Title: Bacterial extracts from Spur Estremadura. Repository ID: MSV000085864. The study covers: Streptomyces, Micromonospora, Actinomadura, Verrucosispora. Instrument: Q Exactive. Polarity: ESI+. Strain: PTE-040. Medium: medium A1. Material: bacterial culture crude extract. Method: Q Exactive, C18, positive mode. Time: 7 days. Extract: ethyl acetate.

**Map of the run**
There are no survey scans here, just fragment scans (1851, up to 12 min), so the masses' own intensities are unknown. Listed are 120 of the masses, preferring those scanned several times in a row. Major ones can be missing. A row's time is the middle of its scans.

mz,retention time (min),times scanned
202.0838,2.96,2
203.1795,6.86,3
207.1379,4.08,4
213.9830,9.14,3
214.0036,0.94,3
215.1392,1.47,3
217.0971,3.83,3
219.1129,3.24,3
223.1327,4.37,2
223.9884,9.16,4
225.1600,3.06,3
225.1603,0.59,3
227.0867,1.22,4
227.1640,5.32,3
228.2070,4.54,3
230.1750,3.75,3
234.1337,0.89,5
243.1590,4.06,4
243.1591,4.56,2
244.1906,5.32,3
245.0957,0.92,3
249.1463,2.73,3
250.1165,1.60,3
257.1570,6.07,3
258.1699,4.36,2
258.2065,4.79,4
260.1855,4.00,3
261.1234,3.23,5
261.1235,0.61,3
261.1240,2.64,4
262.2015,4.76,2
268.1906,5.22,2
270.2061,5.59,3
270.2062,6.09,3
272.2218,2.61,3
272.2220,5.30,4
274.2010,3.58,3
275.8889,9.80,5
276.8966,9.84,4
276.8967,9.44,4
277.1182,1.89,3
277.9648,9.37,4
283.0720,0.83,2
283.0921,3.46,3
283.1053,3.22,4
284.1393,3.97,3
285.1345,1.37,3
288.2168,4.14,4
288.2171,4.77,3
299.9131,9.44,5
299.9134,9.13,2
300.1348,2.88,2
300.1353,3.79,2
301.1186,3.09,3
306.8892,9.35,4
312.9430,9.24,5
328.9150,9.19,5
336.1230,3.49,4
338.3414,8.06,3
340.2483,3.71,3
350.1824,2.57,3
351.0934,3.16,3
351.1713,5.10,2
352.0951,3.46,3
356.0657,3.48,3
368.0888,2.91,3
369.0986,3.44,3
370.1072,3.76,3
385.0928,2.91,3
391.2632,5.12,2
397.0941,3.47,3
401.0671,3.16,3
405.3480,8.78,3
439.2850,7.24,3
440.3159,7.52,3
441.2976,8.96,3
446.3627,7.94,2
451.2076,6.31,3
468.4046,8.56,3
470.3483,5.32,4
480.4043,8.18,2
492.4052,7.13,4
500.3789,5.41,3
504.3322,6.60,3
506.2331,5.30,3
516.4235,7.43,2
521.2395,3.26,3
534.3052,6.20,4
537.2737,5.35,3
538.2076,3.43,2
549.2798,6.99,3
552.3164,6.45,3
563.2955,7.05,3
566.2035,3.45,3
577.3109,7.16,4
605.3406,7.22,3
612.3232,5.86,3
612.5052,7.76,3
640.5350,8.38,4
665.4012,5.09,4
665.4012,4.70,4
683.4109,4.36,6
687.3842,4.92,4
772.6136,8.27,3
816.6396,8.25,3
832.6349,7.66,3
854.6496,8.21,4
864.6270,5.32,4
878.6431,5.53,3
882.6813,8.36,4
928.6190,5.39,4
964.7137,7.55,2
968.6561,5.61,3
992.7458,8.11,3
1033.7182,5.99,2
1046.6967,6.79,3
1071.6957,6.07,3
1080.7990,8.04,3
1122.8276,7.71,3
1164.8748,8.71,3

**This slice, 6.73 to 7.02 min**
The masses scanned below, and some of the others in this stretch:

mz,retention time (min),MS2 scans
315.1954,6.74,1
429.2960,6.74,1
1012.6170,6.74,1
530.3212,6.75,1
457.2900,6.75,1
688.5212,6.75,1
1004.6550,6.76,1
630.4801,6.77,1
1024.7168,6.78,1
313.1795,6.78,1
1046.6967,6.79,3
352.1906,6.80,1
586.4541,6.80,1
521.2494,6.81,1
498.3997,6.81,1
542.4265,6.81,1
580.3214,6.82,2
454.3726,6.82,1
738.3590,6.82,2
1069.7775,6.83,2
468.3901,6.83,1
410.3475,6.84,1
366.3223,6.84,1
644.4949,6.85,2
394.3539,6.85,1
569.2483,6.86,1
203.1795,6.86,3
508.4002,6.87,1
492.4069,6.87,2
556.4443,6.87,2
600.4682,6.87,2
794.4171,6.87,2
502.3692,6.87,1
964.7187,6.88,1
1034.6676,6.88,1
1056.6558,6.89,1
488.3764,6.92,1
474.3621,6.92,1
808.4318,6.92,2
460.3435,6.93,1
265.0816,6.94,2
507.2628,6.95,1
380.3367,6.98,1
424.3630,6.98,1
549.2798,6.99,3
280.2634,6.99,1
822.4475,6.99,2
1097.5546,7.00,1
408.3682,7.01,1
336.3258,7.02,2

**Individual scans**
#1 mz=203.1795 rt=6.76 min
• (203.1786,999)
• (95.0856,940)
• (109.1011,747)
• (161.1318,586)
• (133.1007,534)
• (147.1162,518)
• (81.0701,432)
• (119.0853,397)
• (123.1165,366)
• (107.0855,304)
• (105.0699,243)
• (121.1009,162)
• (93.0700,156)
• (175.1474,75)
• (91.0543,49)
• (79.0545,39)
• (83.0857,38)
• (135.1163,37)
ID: Ion formula C15H23+; adduct and structure open.
Fragment ions:
- 203.1786 = C15H23+ precursor
- 175.1474 = C13H19+
- 161.1318 = C12H17+
- 147.1162 = C11H15+
- 133.1007 = C10H13+
- 123.1165 = C9H15+
- 121.1009 = C9H13+
- 119.0853 = C9H11+
- 109.1011 = C8H13+
- 107.0855 = C8H11+
- 105.0699 = C8H9+
- 95.0856 = C7H11+
- 93.0700 = C7H9+
- 91.0543 = C7H7+
- 83.0857 = C6H11+
- 81.0701 = C6H9+
- 79.0545 = C6H7+

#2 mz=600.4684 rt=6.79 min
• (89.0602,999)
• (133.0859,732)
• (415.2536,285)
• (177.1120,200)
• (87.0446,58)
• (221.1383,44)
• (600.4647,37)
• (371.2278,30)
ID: Likely Polidocanol, CCCCCCCCCCCCOCCOCCOCCOCCOCCOCCOCCOCCOCCO or a close isomer (C30H62O10, [M+NH4]+). Class: Organooxygen compounds.
Fragment ions:
- 600.4647 = C30H66NO10+ precursor
- 415.2536 = C18H39O10+
- 221.1383 = C10H21O5+
- 177.1120 = C8H17O4+
- 133.0859 = C6H13O3+
- 89.0602 = C4H9O2+
- 87.0446 = C4H7O2+

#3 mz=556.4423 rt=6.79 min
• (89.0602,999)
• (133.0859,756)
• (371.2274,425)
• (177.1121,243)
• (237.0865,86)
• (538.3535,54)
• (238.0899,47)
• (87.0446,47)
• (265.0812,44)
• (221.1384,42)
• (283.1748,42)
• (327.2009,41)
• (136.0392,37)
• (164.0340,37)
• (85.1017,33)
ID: Likely Octaethylene glycol monododecyl ether, CCCCCCCCCCCCOCCOCCOCCOCCOCCOCCOCCOCCO or a close isomer (C28H58O9, [M+NH4]+). Class: Organooxygen compounds.
Fragment ions:
- 371.2274 = C16H35O9+
- 327.2009 = C14H31O8+
- 283.1748 = C12H27O7+
- 221.1384 = C10H21O5+
- 177.1121 = C8H17O4+
- 133.0859 = C6H13O3+
- 89.0602 = C4H9O2+
- 87.0446 = C4H7O2+

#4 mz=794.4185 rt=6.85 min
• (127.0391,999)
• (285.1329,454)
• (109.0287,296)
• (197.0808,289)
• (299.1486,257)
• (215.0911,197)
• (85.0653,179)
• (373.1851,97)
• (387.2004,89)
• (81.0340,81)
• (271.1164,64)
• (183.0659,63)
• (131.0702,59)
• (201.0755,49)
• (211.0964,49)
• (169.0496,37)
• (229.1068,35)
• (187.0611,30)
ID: Ion C37H64NO17+, likely [M+NH4]+ of C37H60O17; structure open.
Fragment ions:
- 387.2004 = C19H31O8+
- 373.1851 = C18H29O8+
- 299.1486 = C15H23O6+
- 285.1329 = C14H21O6+
- 215.0911 = C10H15O5+
- 211.0964 = C11H15O4+
- 201.0755 = C9H13O5+
- 197.0808 = C10H13O4+
- 183.0659 = C9H11O4+
- 131.0702 = C6H11O3+
- 127.0391 = C6H7O3+
- 109.0287 = C6H5O2+
- 85.0653 = C5H9O+
- 81.0340 = C5H5O+

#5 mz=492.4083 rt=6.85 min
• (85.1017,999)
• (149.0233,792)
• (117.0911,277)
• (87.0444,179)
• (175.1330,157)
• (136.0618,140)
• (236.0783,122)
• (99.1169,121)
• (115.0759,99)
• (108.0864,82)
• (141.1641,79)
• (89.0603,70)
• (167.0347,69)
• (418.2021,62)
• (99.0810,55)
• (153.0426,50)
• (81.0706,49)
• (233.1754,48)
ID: Tentative formulas, best first: C27H58NO4S+, score 0.30. By mass alone: 141.1641 C10H21+, 136.0618 C5H6N5+, 117.0911 C6H13O2+, 115.0759 C6H11O2+, 99.1169 C7H15+, 99.0810 C6H11O+, 87.0444 C4H7O2+, 85.1017 C6H13+.

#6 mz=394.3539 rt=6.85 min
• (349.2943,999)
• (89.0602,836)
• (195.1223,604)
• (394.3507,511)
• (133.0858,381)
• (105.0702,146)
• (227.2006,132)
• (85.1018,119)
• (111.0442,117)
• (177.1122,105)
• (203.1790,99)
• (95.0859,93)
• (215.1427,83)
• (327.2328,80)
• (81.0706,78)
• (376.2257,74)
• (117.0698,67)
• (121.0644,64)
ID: Ion C21H48NO5+, likely [M+NH4]+ of C21H44O5; structure open. Class: Organooxygen compounds.
Candidates for C21H44O5 [M+NH4]+, with the chance of each:
- 41% 2-[2-[2-(2-tridecoxyethoxy)ethoxy]ethoxy]ethanol, CCCCCCCCCCCCCOCCOCCOCCOCCO
- 59% something else
Fragment ions:
- 394.3507 = C21H48NO5+ precursor
- 349.2943 = C19H41O5+
- 203.1790 = C15H23+
- 195.1223 = C8H19O5+
- 121.0644 = C8H9O+
- 117.0698 = C9H9+
- 111.0442 = C6H7O2+
- 105.0702 = C8H9+
- 95.0859 = C7H11+
- 85.1018 = C6H13+
- 81.0706 = C6H9+

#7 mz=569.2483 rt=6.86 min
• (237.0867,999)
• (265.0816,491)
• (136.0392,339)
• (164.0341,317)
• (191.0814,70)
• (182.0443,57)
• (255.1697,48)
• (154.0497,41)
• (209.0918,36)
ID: Ion formula C30H37N2O9+; adduct and structure open. Class: Benzene and substituted derivatives.
Fragment ions:
- 265.0816 = C12H13N2O5+
- 255.1697 = C13H23N2O3+
- 237.0867 = C11H13N2O4+
- 191.0814 = C10H11N2O2+
- 182.0443 = C8H8NO4+
- 164.0341 = C8H6NO3+
- 154.0497 = C7H8NO3+
- 136.0392 = C7H6NO2+

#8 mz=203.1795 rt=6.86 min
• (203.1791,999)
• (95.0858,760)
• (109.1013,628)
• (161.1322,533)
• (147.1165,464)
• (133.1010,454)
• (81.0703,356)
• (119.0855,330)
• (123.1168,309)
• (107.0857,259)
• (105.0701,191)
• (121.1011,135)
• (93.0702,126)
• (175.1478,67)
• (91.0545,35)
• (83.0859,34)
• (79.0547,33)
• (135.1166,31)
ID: Ion formula C15H23+; adduct and structure open.
Fragment ions:
- 203.1791 = C15H23+ precursor
- 175.1478 = C13H19+
- 161.1322 = C12H17+
- 147.1165 = C11H15+
- 135.1166 = C10H15+
- 133.1010 = C10H13+
- 123.1168 = C9H15+
- 121.1011 = C9H13+
- 119.0855 = C9H11+
- 109.1013 = C8H13+
- 107.0857 = C8H11+
- 105.0701 = C8H9+
- 95.0858 = C7H11+
- 93.0702 = C7H9+
- 91.0545 = C7H7+
- 83.0859 = C6H11+
- 81.0703 = C6H9+
- 79.0547 = C6H7+

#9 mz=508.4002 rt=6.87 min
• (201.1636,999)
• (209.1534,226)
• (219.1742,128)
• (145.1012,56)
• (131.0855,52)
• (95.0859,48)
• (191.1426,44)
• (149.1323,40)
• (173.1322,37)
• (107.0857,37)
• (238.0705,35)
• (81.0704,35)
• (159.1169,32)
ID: Best ion formula, uncertain: C30H54NO5+.
Fragment ions:
- 219.1742 = C15H23O+
- 209.1534 = C13H21O2+
- 201.1636 = C15H21+
- 191.1426 = C13H19O+
- 149.1323 = C11H17+
- 145.1012 = C11H13+
- 131.0855 = C10H11+
- 95.0859 = C7H11+

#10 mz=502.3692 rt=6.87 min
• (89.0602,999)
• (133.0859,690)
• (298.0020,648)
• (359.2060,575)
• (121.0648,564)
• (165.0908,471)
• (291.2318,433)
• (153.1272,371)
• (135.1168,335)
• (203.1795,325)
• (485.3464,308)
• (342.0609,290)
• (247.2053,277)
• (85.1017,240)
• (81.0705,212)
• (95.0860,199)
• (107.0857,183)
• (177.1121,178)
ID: By mass alone: 153.1272 C10H17O+, 135.1168 C10H15+, 133.0859 C6H13O3+, 121.0648 C8H9O+, 107.0857 C8H11+, 95.0860 C7H11+, 89.0602 C4H9O2+, 85.1017 C6H13+.

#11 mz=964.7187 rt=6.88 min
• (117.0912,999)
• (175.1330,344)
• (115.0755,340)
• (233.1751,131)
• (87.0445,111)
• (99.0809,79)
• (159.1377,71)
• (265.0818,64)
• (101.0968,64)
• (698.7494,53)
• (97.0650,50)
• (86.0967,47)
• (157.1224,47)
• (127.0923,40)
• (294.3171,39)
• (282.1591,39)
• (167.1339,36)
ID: [M+NH4]+ of C48H98O17, probably CC(O)COC(C)COC(C)COC(C)COC(C)COC(C)COC(C)COC(C)COC(C)COC(C)COC(C)COC(C)COC(C)COC(C)COC(C)COC(C)CO. Class: Organooxygen compounds.
Candidates for C48H98O17 [M+NH4]+, with the chance of each:
- 74% CC(O)COC(C)COC(C)COC(C)COC(C)COC(C)COC(C)COC(C)COC(C)COC(C)COC(C)COC(C)COC(C)COC(C)COC(C)COC(C)CO
- 26% something else
Fragment ions:
- 233.1751 = C12H25O4+
- 175.1330 = C9H19O3+
- 159.1377 = C9H19O2+
- 157.1224 = C9H17O2+
- 117.0912 = C6H13O2+
- 115.0755 = C6H11O2+
- 101.0968 = C6H13O+
- 99.0809 = C6H11O+
- 97.0650 = C6H9O+
- 87.0445 = C4H7O2+

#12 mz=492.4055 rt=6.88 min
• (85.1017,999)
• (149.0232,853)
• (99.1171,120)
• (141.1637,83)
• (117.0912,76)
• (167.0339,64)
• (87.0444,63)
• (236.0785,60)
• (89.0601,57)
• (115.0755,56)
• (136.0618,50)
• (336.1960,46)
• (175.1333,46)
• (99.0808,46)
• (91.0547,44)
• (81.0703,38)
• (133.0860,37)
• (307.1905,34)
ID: Ion C30H54NO4+, likely [M+NH4]+ of C30H50O4; structure open. Class: Benzene and substituted derivatives.
Candidates for C30H50O4 [M+NH4]+, with the chance of each:
- 4% Diundecyl phthalate, CCCCCCCCCCCOC(=O)c1ccccc1C(=O)OCCCCCCCCCCC
- 3% bis(9-methyldecyl) benzene-1,4-dicarboxylate, CC(C)CCCCCCCCOC(=O)c1ccc(C(=O)OCCCCCCCCC(C)C)cc1
- 3% CCCCCCCCCCCCOC(=O)c1ccc(C(=O)OCCCCCCCCCC)cc1 (in silico)
- 90% something else
Fragment ions:
- 175.1333 = C9H19O3+
- 167.0339 = C8H7O4+
- 149.0232 = C8H5O3+
- 141.1637 = C10H21+
- 117.0912 = C6H13O2+
- 115.0755 = C6H11O2+
- 99.1171 = C7H15+
- 99.0808 = C6H11O+
- 91.0547 = C7H7+
- 87.0444 = C4H7O2+
- 85.1017 = C6H13+

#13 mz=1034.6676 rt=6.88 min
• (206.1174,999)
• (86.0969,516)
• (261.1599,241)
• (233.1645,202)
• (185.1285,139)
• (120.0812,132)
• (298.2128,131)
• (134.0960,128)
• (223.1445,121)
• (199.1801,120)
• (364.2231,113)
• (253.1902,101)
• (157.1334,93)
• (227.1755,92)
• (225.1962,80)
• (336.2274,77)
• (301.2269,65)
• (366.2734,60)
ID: By mass alone: 157.1334 C8H17N2O+, 134.0960 C9H12N+, 120.0812 C8H10N+, 86.0969 C5H12N+.

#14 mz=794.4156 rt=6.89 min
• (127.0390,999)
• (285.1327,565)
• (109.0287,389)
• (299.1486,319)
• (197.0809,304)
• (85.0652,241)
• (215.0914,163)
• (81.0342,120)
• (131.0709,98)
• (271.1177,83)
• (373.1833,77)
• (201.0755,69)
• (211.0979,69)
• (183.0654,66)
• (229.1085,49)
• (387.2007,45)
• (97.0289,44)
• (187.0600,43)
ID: Ion C37H64NO17+, likely [M+NH4]+ of C37H60O17; structure open.
Fragment ions:
- 387.2007 = C19H31O8+
- 299.1486 = C15H23O6+
- 285.1327 = C14H21O6+
- 271.1177 = C13H19O6+
- 215.0914 = C10H15O5+
- 201.0755 = C9H13O5+
- 197.0809 = C10H13O4+
- 187.0600 = C8H11O5+
- 183.0654 = C9H11O4+
- 131.0709 = C6H11O3+
- 127.0390 = C6H7O3+
- 109.0287 = C6H5O2+
- 97.0289 = C5H5O2+
- 85.0652 = C5H9O+
- 81.0342 = C5H5O+

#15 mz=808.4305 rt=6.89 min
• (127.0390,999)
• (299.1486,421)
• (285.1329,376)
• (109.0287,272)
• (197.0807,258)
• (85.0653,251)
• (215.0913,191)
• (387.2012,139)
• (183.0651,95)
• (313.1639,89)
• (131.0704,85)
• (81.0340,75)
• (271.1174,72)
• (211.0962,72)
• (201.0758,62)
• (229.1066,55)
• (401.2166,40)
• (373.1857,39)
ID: Ion C38H66NO17+, likely [M+NH4]+ of C38H62O17; structure open. Class: Saccharolipids.
Fragment ions:
- 401.2166 = C20H33O8+
- 387.2012 = C19H31O8+
- 313.1639 = C16H25O6+
- 299.1486 = C15H23O6+
- 285.1329 = C14H21O6+
- 271.1174 = C13H19O6+
- 229.1066 = C11H17O5+
- 215.0913 = C10H15O5+
- 211.0962 = C11H15O4+
- 201.0758 = C9H13O5+
- 197.0807 = C10H13O4+
- 183.0651 = C9H11O4+
- 131.0704 = C6H11O3+
- 127.0390 = C6H7O3+
- 109.0287 = C6H5O2+
- 85.0653 = C5H9O+
- 81.0340 = C5H5O+

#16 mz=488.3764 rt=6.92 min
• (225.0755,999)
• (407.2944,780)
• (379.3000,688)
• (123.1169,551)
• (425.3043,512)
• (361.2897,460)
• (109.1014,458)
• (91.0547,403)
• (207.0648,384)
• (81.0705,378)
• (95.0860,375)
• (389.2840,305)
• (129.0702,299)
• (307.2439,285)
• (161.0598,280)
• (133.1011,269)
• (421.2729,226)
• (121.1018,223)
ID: By mass alone: 133.1011 C10H13+, 129.0702 C10H9+, 123.1169 C9H15+, 121.1018 C9H13+, 109.1014 C8H13+, 95.0860 C7H11+, 91.0547 C7H7+.

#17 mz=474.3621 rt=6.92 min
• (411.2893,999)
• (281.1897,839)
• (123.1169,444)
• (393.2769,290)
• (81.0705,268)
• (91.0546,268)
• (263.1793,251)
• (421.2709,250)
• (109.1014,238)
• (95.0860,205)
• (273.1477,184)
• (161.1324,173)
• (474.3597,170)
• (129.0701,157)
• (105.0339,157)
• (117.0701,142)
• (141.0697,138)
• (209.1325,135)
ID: By mass alone: 161.1324 C12H17+, 141.0697 C11H9+, 129.0701 C10H9+, 123.1169 C9H15+, 117.0701 C9H9+, 109.1014 C8H13+, 95.0860 C7H11+, 91.0546 C7H7+.

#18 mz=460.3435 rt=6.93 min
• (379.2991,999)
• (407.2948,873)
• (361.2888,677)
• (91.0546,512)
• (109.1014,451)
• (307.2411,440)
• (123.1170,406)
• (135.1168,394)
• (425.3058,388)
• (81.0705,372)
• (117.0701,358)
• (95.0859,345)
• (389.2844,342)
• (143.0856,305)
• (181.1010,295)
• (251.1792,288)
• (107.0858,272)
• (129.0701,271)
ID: Tentative formulas, best first: C28H46NO4+, score 0.43. Neutral losses: H2O + NH3 to 425.3058. By mass alone: 143.0856 C11H11+, 135.1168 C10H15+, 129.0701 C10H9+, 123.1170 C9H15+, 117.0701 C9H9+, 109.1014 C8H13+, 107.0858 C8H11+, 95.0859 C7H11+, 91.0546 C7H7+.

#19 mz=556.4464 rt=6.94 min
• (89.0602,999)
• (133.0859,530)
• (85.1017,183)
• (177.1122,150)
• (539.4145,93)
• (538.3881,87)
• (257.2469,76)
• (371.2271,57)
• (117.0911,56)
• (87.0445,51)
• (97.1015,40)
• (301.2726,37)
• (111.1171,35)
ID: By mass alone: 133.0859 C6H13O3+, 117.0911 C6H13O2+, 89.0602 C4H9O2+, 87.0445 C4H7O2+, 85.1017 C6H13+.

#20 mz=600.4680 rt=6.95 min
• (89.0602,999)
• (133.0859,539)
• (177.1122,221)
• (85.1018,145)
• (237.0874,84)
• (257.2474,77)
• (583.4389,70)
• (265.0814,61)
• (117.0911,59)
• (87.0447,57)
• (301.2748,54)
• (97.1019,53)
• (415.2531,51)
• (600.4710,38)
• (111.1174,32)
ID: Level 3: C30H62O10 | [M+NH4]+ | Polidocanol or isomer | CCCCCCCCCCCCOCCOCCOCCOCCOCCOCCOCCOCCOCCO Chain isomers are possible. Class: Organic oxygen compounds / Organooxygen compounds.
Fragment ions:
- 600.4710 = C30H66NO10+ precursor
- 415.2531 = C18H39O10+
- 257.2474 = C16H33O2+
- 177.1122 = C8H17O4+
- 133.0859 = C6H13O3+
- 117.0911 = C6H13O2+
- 111.1174 = C8H15+
- 97.1019 = C7H13+
- 89.0602 = C4H9O2+
- 87.0447 = C4H7O2+
- 85.1018 = C6H13+

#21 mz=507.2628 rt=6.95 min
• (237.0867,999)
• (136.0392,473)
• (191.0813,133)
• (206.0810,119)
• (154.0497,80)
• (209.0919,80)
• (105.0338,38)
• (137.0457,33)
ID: Tentative formulas, best first: C25H39N4O5S+, score 0.10. By mass alone: 154.0497 C7H8NO3+.

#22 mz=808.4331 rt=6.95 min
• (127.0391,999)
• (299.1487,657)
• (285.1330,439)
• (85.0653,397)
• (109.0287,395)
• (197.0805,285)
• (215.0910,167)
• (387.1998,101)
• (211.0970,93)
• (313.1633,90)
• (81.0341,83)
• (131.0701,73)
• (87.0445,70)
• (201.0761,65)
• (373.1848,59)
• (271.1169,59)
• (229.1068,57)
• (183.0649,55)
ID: Ion C38H66NO17+, likely [M+NH4]+ of C38H62O17; structure open. Class: Saccharolipids.
Fragment ions:
- 373.1848 = C18H29O8+
- 299.1487 = C15H23O6+
- 285.1330 = C14H21O6+
- 271.1169 = C13H19O6+
- 229.1068 = C11H17O5+
- 215.0910 = C10H15O5+
- 211.0970 = C11H15O4+
- 201.0761 = C9H13O5+
- 197.0805 = C10H13O4+
- 183.0649 = C9H11O4+
- 131.0701 = C6H11O3+
- 127.0391 = C6H7O3+
- 109.0287 = C6H5O2+
- 87.0445 = C4H7O2+
- 85.0653 = C5H9O+
- 81.0341 = C5H5O+

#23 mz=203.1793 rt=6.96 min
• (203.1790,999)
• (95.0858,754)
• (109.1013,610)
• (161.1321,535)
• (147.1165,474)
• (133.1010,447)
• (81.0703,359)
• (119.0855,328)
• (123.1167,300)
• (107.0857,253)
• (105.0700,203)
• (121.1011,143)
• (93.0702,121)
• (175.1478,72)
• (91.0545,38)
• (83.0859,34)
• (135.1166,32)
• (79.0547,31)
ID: Ion formula C15H23+; adduct and structure open.
Fragment ions:
- 203.1790 = C15H23+ precursor
- 175.1478 = C13H19+
- 161.1321 = C12H17+
- 147.1165 = C11H15+
- 135.1166 = C10H15+
- 133.1010 = C10H13+
- 123.1167 = C9H15+
- 121.1011 = C9H13+
- 119.0855 = C9H11+
- 109.1013 = C8H13+
- 107.0857 = C8H11+
- 105.0700 = C8H9+
- 95.0858 = C7H11+
- 93.0702 = C7H9+
- 91.0545 = C7H7+
- 83.0859 = C6H11+
- 81.0703 = C6H9+
- 79.0547 = C6H7+

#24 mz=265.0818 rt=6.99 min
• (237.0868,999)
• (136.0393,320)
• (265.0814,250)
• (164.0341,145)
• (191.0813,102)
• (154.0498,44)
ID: Ion formula C12H13N2O5+; adduct and structure open. May be an in-source fragment.
Fragment ions:
- 265.0814 = C12H13N2O5+ precursor
- 237.0868 = C11H13N2O4+
- 191.0813 = C10H11N2O2+
- 164.0341 = C8H6NO3+
- 154.0498 = C7H8NO3+
- 136.0393 = C7H6NO2+

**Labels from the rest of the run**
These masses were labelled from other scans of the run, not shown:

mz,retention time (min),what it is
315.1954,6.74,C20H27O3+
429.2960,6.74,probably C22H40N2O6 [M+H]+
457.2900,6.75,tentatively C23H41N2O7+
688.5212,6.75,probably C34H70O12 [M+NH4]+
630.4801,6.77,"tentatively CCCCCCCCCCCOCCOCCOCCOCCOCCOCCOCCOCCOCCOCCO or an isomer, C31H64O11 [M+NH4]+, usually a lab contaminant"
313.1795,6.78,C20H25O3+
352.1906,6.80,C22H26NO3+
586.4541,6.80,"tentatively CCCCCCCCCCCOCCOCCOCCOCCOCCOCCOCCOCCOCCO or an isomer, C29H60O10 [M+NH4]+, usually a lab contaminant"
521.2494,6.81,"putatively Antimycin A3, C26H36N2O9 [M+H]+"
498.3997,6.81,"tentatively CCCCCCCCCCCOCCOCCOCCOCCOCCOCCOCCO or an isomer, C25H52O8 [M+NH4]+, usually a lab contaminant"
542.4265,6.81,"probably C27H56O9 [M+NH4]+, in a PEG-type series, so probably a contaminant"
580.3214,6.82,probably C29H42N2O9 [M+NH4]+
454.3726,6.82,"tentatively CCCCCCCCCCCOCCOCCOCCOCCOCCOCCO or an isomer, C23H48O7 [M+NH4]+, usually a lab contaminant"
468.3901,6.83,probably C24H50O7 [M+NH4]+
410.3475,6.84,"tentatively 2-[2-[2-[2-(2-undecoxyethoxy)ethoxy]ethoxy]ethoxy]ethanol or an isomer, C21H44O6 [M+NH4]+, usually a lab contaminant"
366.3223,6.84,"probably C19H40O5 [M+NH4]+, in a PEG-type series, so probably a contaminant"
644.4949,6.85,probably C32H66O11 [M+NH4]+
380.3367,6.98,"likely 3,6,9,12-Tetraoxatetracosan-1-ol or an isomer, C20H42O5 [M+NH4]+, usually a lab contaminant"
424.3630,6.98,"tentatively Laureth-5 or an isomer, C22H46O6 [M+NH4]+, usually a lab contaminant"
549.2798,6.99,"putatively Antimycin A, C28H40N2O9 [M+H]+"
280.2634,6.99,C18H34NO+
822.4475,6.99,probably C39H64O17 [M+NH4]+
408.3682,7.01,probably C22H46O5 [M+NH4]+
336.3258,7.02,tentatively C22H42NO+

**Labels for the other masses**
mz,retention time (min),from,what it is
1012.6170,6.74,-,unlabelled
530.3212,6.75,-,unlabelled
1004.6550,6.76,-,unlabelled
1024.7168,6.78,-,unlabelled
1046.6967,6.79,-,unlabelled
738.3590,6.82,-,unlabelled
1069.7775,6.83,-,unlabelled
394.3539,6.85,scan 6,probably C21H44O5 [M+NH4]+
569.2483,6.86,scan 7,C30H37N2O9+
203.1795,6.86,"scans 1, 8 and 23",C15H23+
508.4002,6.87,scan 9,tentatively C30H54NO5+
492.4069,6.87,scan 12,probably C30H50O4 [M+NH4]+
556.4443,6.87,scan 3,"likely Octaethylene glycol monododecyl ether or an isomer, C28H58O9 [M+NH4]+, usually a lab contaminant"
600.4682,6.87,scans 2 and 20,"likely Polidocanol or an isomer, C30H62O10 [M+NH4]+, usually a lab contaminant"
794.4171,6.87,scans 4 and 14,probably C37H60O17 [M+NH4]+
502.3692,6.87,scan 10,unlabelled
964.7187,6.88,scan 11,"likely CC(O)COC(C)COC(C)COC(C)COC(C)COC(C)COC(C)COC(C)COC(C)COC(C)COC(C)COC(C)COC(C)COC(C)COC(C)COC(C)CO, C48H98O17 [M+NH4]+, usually a lab contaminant"
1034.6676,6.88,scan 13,unlabelled
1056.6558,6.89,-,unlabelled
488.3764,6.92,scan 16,unlabelled
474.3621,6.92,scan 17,unlabelled
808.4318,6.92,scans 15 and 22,probably C38H62O17 [M+NH4]+
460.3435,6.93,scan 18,unlabelled
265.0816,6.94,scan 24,C12H13N2O5+
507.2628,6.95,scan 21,unlabelled
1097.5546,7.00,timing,probably [2M+H]+ of the molecule that gives 549.2798 (putatively Antimycin A)

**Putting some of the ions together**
- At 6.99 min, 2 masses probably come from one molecule, putatively Antimycin A (C28H40N2O9): 549.2798 [M+H]+ and 1097.5546 [2M+H]+.